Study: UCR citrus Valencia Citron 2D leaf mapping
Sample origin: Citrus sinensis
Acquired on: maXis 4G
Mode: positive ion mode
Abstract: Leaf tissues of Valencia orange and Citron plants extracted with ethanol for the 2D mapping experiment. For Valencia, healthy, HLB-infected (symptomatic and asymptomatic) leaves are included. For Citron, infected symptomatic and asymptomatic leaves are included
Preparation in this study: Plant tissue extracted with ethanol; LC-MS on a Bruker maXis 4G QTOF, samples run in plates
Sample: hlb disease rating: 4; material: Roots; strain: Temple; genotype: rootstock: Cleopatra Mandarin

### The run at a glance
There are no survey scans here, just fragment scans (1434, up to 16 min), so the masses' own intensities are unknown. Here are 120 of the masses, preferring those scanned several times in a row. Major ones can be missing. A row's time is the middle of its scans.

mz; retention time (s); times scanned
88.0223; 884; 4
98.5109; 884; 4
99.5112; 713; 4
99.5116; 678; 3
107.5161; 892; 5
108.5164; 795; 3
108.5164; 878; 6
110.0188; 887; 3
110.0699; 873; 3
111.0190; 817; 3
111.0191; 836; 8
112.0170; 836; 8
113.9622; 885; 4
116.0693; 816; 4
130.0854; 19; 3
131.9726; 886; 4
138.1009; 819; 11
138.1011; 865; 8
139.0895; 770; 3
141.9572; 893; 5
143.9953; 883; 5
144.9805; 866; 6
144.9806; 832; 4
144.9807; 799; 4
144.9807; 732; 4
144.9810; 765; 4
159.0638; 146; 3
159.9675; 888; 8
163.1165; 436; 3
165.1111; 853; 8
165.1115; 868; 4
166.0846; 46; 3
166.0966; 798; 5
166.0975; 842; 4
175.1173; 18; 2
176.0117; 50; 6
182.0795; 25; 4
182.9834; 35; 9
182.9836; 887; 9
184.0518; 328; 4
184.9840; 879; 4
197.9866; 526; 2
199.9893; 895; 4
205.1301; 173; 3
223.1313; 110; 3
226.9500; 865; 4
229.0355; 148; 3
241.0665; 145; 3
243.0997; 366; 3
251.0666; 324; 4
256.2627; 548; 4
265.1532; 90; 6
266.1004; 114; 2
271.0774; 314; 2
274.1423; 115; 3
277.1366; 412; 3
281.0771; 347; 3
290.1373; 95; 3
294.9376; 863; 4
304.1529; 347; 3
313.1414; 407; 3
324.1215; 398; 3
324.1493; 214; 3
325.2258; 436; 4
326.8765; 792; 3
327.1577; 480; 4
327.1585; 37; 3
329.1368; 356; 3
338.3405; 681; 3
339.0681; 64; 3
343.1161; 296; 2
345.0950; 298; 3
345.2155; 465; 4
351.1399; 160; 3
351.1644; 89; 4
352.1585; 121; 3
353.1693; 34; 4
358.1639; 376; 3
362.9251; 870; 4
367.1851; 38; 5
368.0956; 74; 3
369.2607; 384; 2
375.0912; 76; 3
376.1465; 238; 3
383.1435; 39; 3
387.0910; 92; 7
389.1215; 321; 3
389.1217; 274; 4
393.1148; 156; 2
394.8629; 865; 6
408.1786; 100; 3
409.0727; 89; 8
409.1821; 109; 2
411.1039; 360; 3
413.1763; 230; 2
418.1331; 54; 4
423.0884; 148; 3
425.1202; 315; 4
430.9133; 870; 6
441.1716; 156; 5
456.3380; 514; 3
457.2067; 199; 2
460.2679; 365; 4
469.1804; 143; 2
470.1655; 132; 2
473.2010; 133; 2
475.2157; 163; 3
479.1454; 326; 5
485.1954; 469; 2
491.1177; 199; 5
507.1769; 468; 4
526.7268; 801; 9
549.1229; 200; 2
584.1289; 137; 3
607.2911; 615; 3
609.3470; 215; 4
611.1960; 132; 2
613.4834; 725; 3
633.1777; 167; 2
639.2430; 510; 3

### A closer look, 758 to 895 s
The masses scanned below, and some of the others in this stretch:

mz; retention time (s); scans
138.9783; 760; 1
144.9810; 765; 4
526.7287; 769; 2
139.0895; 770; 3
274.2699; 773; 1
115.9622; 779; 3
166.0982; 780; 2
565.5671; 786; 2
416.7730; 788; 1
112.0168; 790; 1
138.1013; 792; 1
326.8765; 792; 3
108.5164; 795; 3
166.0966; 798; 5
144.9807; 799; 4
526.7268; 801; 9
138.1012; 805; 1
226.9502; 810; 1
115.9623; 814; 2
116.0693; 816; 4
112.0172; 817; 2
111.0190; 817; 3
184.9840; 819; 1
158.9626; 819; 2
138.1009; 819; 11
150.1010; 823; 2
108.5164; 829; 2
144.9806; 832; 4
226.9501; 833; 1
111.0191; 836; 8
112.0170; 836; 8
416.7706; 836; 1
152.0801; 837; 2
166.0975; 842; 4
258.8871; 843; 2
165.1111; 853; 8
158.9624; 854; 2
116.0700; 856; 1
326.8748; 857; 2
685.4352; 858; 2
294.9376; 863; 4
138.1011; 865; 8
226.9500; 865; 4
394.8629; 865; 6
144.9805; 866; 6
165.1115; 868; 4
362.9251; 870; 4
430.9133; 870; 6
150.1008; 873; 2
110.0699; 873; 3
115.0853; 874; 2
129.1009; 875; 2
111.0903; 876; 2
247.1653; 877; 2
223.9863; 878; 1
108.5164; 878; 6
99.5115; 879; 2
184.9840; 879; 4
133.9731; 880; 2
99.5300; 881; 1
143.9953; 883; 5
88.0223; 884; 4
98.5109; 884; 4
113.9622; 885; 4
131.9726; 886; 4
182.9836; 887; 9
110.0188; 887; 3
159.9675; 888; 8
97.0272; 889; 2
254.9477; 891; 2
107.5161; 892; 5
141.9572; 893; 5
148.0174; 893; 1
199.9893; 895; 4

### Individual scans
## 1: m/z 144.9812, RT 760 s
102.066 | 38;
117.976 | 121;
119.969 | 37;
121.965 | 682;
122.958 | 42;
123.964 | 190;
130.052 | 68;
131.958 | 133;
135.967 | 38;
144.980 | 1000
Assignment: Likely inorganic or metal-containing ion.

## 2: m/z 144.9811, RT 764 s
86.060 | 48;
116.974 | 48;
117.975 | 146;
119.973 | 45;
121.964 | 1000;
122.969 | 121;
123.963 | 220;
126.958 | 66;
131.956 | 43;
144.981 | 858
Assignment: Likely inorganic or metal-containing ion.

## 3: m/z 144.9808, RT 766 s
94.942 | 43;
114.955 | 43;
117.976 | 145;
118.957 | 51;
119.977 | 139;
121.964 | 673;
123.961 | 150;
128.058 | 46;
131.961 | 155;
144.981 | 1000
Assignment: Likely inorganic or metal-containing ion.

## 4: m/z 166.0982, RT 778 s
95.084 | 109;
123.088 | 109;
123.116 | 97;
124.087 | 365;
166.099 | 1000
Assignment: Neutral losses: C2H2O to 124.087. C8H12N3O+; most likely C8H11N3O as [M+H]+. No structure assigned. A better scan would help confirm this.

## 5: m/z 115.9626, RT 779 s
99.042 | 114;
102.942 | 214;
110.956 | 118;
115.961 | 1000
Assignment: Likely inorganic or metal-containing ion. A better scan would help confirm this.

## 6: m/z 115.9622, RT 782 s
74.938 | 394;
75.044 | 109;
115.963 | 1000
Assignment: Likely inorganic or metal-containing ion. A better scan would help confirm this.

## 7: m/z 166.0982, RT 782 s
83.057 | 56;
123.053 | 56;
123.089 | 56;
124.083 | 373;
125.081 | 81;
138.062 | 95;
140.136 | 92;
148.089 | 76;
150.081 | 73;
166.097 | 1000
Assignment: Neutral losses: H2O to 148.089. Best ion formula, uncertain: C8H12N3O+. A better scan would help confirm this.

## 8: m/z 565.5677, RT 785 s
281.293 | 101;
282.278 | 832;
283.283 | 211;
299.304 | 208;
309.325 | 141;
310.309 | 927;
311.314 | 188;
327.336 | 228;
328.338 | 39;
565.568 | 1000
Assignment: [M+H]+ of C36H72N2O2; probably N-[2-(hexadecanoylamino)ethyl]octadecanamide, CCCCCCCCCCCCCCCCCC(=O)NCCNC(=O)CCCCCCCCCCCCCCC or a near isomer. Likely class: Fatty Acyls.

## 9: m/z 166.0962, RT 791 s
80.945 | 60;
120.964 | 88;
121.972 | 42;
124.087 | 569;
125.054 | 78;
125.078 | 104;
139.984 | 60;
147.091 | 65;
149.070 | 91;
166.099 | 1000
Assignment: Neutral losses: NH3 to 149.070. Best ion formula, uncertain: C8H12N3O+. A better scan would help confirm this.

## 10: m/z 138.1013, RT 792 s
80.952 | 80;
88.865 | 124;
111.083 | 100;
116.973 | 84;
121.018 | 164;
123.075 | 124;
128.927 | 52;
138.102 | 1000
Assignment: Best ion formula, uncertain: C7H12N3+. A better scan would help confirm this.

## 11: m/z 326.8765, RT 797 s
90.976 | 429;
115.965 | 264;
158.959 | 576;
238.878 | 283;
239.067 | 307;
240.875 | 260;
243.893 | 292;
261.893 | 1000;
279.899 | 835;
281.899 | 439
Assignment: Likely inorganic or metal-containing ion. A better scan would help confirm this.

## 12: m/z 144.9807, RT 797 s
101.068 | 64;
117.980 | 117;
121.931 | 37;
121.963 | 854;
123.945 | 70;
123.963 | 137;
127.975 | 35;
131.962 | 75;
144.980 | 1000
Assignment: Likely inorganic or metal-containing ion.

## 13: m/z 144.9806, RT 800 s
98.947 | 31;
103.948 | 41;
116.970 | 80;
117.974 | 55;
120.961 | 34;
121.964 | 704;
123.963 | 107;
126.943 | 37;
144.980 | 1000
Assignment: Likely inorganic or metal-containing ion.

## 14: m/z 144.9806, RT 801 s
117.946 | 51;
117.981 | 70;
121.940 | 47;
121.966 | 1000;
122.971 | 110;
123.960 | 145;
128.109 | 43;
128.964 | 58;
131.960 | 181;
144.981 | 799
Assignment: Likely inorganic or metal-containing ion.

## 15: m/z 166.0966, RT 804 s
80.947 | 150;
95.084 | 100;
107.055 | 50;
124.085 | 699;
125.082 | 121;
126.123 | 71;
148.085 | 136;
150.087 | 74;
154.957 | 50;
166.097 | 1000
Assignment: Neutral losses: H2O to 148.085. The ion is C8H12N3O+. A better scan would help confirm this.

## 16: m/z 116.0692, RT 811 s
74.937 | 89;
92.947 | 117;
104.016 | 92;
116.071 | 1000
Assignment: Best ion formula, uncertain: C5H10NO2+.

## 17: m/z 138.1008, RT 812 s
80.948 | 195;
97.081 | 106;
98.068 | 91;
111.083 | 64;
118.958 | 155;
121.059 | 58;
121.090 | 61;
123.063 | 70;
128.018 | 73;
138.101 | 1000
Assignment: Best ion formula, uncertain: C5H13N3Na+. A better scan would help confirm this.

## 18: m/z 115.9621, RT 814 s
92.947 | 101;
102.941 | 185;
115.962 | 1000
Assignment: Likely inorganic or metal-containing ion. A better scan would help confirm this.

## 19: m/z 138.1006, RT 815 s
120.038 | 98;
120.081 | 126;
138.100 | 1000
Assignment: Best ion formula, uncertain: C5H13N3Na+. A better scan would help confirm this.

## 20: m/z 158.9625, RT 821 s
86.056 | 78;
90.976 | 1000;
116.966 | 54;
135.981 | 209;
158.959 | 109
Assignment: Likely salt cluster ion. A better scan would help confirm this.

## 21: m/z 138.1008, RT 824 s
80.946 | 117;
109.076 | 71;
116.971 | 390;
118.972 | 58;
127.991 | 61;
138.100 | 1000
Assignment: Best ion formula, uncertain: C5H13N3Na+. A better scan would help confirm this.

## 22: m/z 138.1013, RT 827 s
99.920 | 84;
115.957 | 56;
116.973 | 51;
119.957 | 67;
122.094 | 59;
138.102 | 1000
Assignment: Best ion formula, uncertain: C7H12N3+. A better scan would help confirm this.

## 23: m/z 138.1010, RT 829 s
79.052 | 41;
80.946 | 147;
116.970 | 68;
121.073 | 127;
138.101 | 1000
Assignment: Best ion formula, uncertain: C5H13N3Na+. A better scan would help confirm this.

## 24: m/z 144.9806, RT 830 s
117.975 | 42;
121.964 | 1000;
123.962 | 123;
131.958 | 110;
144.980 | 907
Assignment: Likely inorganic or metal-containing ion.

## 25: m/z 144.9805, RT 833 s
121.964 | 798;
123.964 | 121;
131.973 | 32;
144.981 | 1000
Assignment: Likely inorganic or metal-containing ion.

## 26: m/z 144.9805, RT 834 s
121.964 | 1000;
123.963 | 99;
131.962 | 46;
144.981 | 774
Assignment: Likely inorganic or metal-containing ion.

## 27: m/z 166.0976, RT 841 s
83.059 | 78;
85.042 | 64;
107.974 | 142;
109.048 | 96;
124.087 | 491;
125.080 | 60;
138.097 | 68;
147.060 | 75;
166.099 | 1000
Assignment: Neutral losses: C2H2O to 124.087. No confident formula. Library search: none.

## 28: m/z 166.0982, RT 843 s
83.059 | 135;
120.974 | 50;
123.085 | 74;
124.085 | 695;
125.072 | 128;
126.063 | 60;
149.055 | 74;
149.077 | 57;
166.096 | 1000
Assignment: Best ion formula, uncertain: C8H12N3O+. A better scan would help confirm this.

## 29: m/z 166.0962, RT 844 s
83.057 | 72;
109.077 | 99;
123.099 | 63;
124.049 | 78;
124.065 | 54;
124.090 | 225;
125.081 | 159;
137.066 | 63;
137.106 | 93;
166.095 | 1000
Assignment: Neutral losses: C3H6 to 124.049. No confident formula. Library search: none.

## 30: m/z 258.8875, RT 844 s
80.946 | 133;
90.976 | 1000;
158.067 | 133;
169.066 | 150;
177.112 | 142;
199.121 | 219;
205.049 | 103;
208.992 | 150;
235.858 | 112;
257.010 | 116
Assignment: Likely salt cluster ion: CH5O4Cl2Na3K+. A better scan would help confirm this.

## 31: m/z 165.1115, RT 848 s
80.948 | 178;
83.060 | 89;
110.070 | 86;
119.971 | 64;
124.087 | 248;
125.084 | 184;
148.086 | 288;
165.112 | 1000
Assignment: Best ion formula, uncertain: C8H13N4+.

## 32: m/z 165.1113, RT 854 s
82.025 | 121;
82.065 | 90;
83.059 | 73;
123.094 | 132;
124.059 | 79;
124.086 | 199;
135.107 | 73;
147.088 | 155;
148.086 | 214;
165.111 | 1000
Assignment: Best ion formula, uncertain: C6H14N4Na+. The call may need more than this one scan.

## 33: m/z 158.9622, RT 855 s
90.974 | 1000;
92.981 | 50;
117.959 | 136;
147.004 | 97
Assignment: Likely salt cluster ion.

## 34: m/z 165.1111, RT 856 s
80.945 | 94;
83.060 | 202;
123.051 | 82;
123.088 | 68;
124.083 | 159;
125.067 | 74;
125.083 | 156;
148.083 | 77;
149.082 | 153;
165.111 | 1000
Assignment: Best ion formula, uncertain: C6H14N4Na+. The call may need more than this one scan.

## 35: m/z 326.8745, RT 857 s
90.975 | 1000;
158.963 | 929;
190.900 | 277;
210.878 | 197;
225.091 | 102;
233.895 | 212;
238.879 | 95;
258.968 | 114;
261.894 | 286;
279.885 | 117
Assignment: Likely inorganic or metal-containing ion. A better scan would help confirm this.

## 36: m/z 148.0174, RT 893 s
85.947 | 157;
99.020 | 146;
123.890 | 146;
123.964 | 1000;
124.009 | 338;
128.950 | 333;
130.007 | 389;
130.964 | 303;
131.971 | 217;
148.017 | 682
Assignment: Neutral losses: H2O to 130.007. No confident formula. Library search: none.

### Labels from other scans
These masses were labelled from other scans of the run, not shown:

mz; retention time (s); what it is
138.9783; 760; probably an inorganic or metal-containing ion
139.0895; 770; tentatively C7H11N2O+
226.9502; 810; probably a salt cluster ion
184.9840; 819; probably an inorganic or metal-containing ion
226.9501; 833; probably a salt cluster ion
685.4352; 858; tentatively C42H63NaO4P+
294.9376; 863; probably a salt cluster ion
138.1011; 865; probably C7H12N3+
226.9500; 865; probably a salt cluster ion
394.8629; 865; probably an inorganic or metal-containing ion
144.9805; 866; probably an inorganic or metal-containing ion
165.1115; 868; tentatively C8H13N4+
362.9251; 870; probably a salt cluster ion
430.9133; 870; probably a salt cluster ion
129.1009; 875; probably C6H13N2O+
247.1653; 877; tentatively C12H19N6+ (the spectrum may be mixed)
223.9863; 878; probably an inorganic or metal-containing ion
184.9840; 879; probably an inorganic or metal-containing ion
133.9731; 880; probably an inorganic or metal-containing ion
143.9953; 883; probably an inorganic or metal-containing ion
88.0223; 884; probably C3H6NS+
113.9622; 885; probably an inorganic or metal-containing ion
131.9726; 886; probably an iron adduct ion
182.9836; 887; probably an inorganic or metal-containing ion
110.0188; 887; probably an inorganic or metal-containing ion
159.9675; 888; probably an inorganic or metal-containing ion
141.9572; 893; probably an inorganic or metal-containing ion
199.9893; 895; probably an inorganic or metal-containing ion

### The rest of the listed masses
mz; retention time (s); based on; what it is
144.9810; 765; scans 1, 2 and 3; probably an inorganic or metal-containing ion
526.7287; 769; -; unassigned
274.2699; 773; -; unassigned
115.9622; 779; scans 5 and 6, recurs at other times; probably an inorganic or metal-containing ion (perhaps background, or a peak's tail)
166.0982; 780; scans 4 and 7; probably C8H11N3O [M+H]+
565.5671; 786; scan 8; likely N-[2-(hexadecanoylamino)ethyl]octadecanamide or an isomer, C36H72N2O2 [M+H]+, usually a lab contaminant
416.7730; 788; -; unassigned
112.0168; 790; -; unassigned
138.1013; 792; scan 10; tentatively C7H12N3+
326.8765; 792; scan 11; probably an inorganic or metal-containing ion
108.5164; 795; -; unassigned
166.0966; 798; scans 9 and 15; tentatively C8H12N3O+
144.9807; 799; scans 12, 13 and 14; probably an inorganic or metal-containing ion
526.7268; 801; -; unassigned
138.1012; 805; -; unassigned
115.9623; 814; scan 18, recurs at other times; probably an inorganic or metal-containing ion (perhaps background, or a peak's tail)
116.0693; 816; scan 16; tentatively C5H10NO2+
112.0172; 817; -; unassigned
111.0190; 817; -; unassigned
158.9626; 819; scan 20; probably a salt cluster ion
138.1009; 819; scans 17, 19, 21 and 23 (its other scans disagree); tentatively C5H13N3Na+
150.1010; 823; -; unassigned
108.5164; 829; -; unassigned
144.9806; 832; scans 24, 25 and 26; probably an inorganic or metal-containing ion
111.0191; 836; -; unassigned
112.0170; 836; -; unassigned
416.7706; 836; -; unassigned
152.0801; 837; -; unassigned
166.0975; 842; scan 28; tentatively C8H12N3O+
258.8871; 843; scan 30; probably a salt cluster ion
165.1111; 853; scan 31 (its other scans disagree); tentatively C8H13N4+
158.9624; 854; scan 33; probably a salt cluster ion
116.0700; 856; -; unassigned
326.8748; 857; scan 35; probably an inorganic or metal-containing ion
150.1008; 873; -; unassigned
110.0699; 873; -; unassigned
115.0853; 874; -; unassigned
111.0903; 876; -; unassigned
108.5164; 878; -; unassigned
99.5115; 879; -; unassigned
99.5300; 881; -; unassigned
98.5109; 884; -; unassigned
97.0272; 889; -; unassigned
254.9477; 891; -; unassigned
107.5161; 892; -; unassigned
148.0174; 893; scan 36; unassigned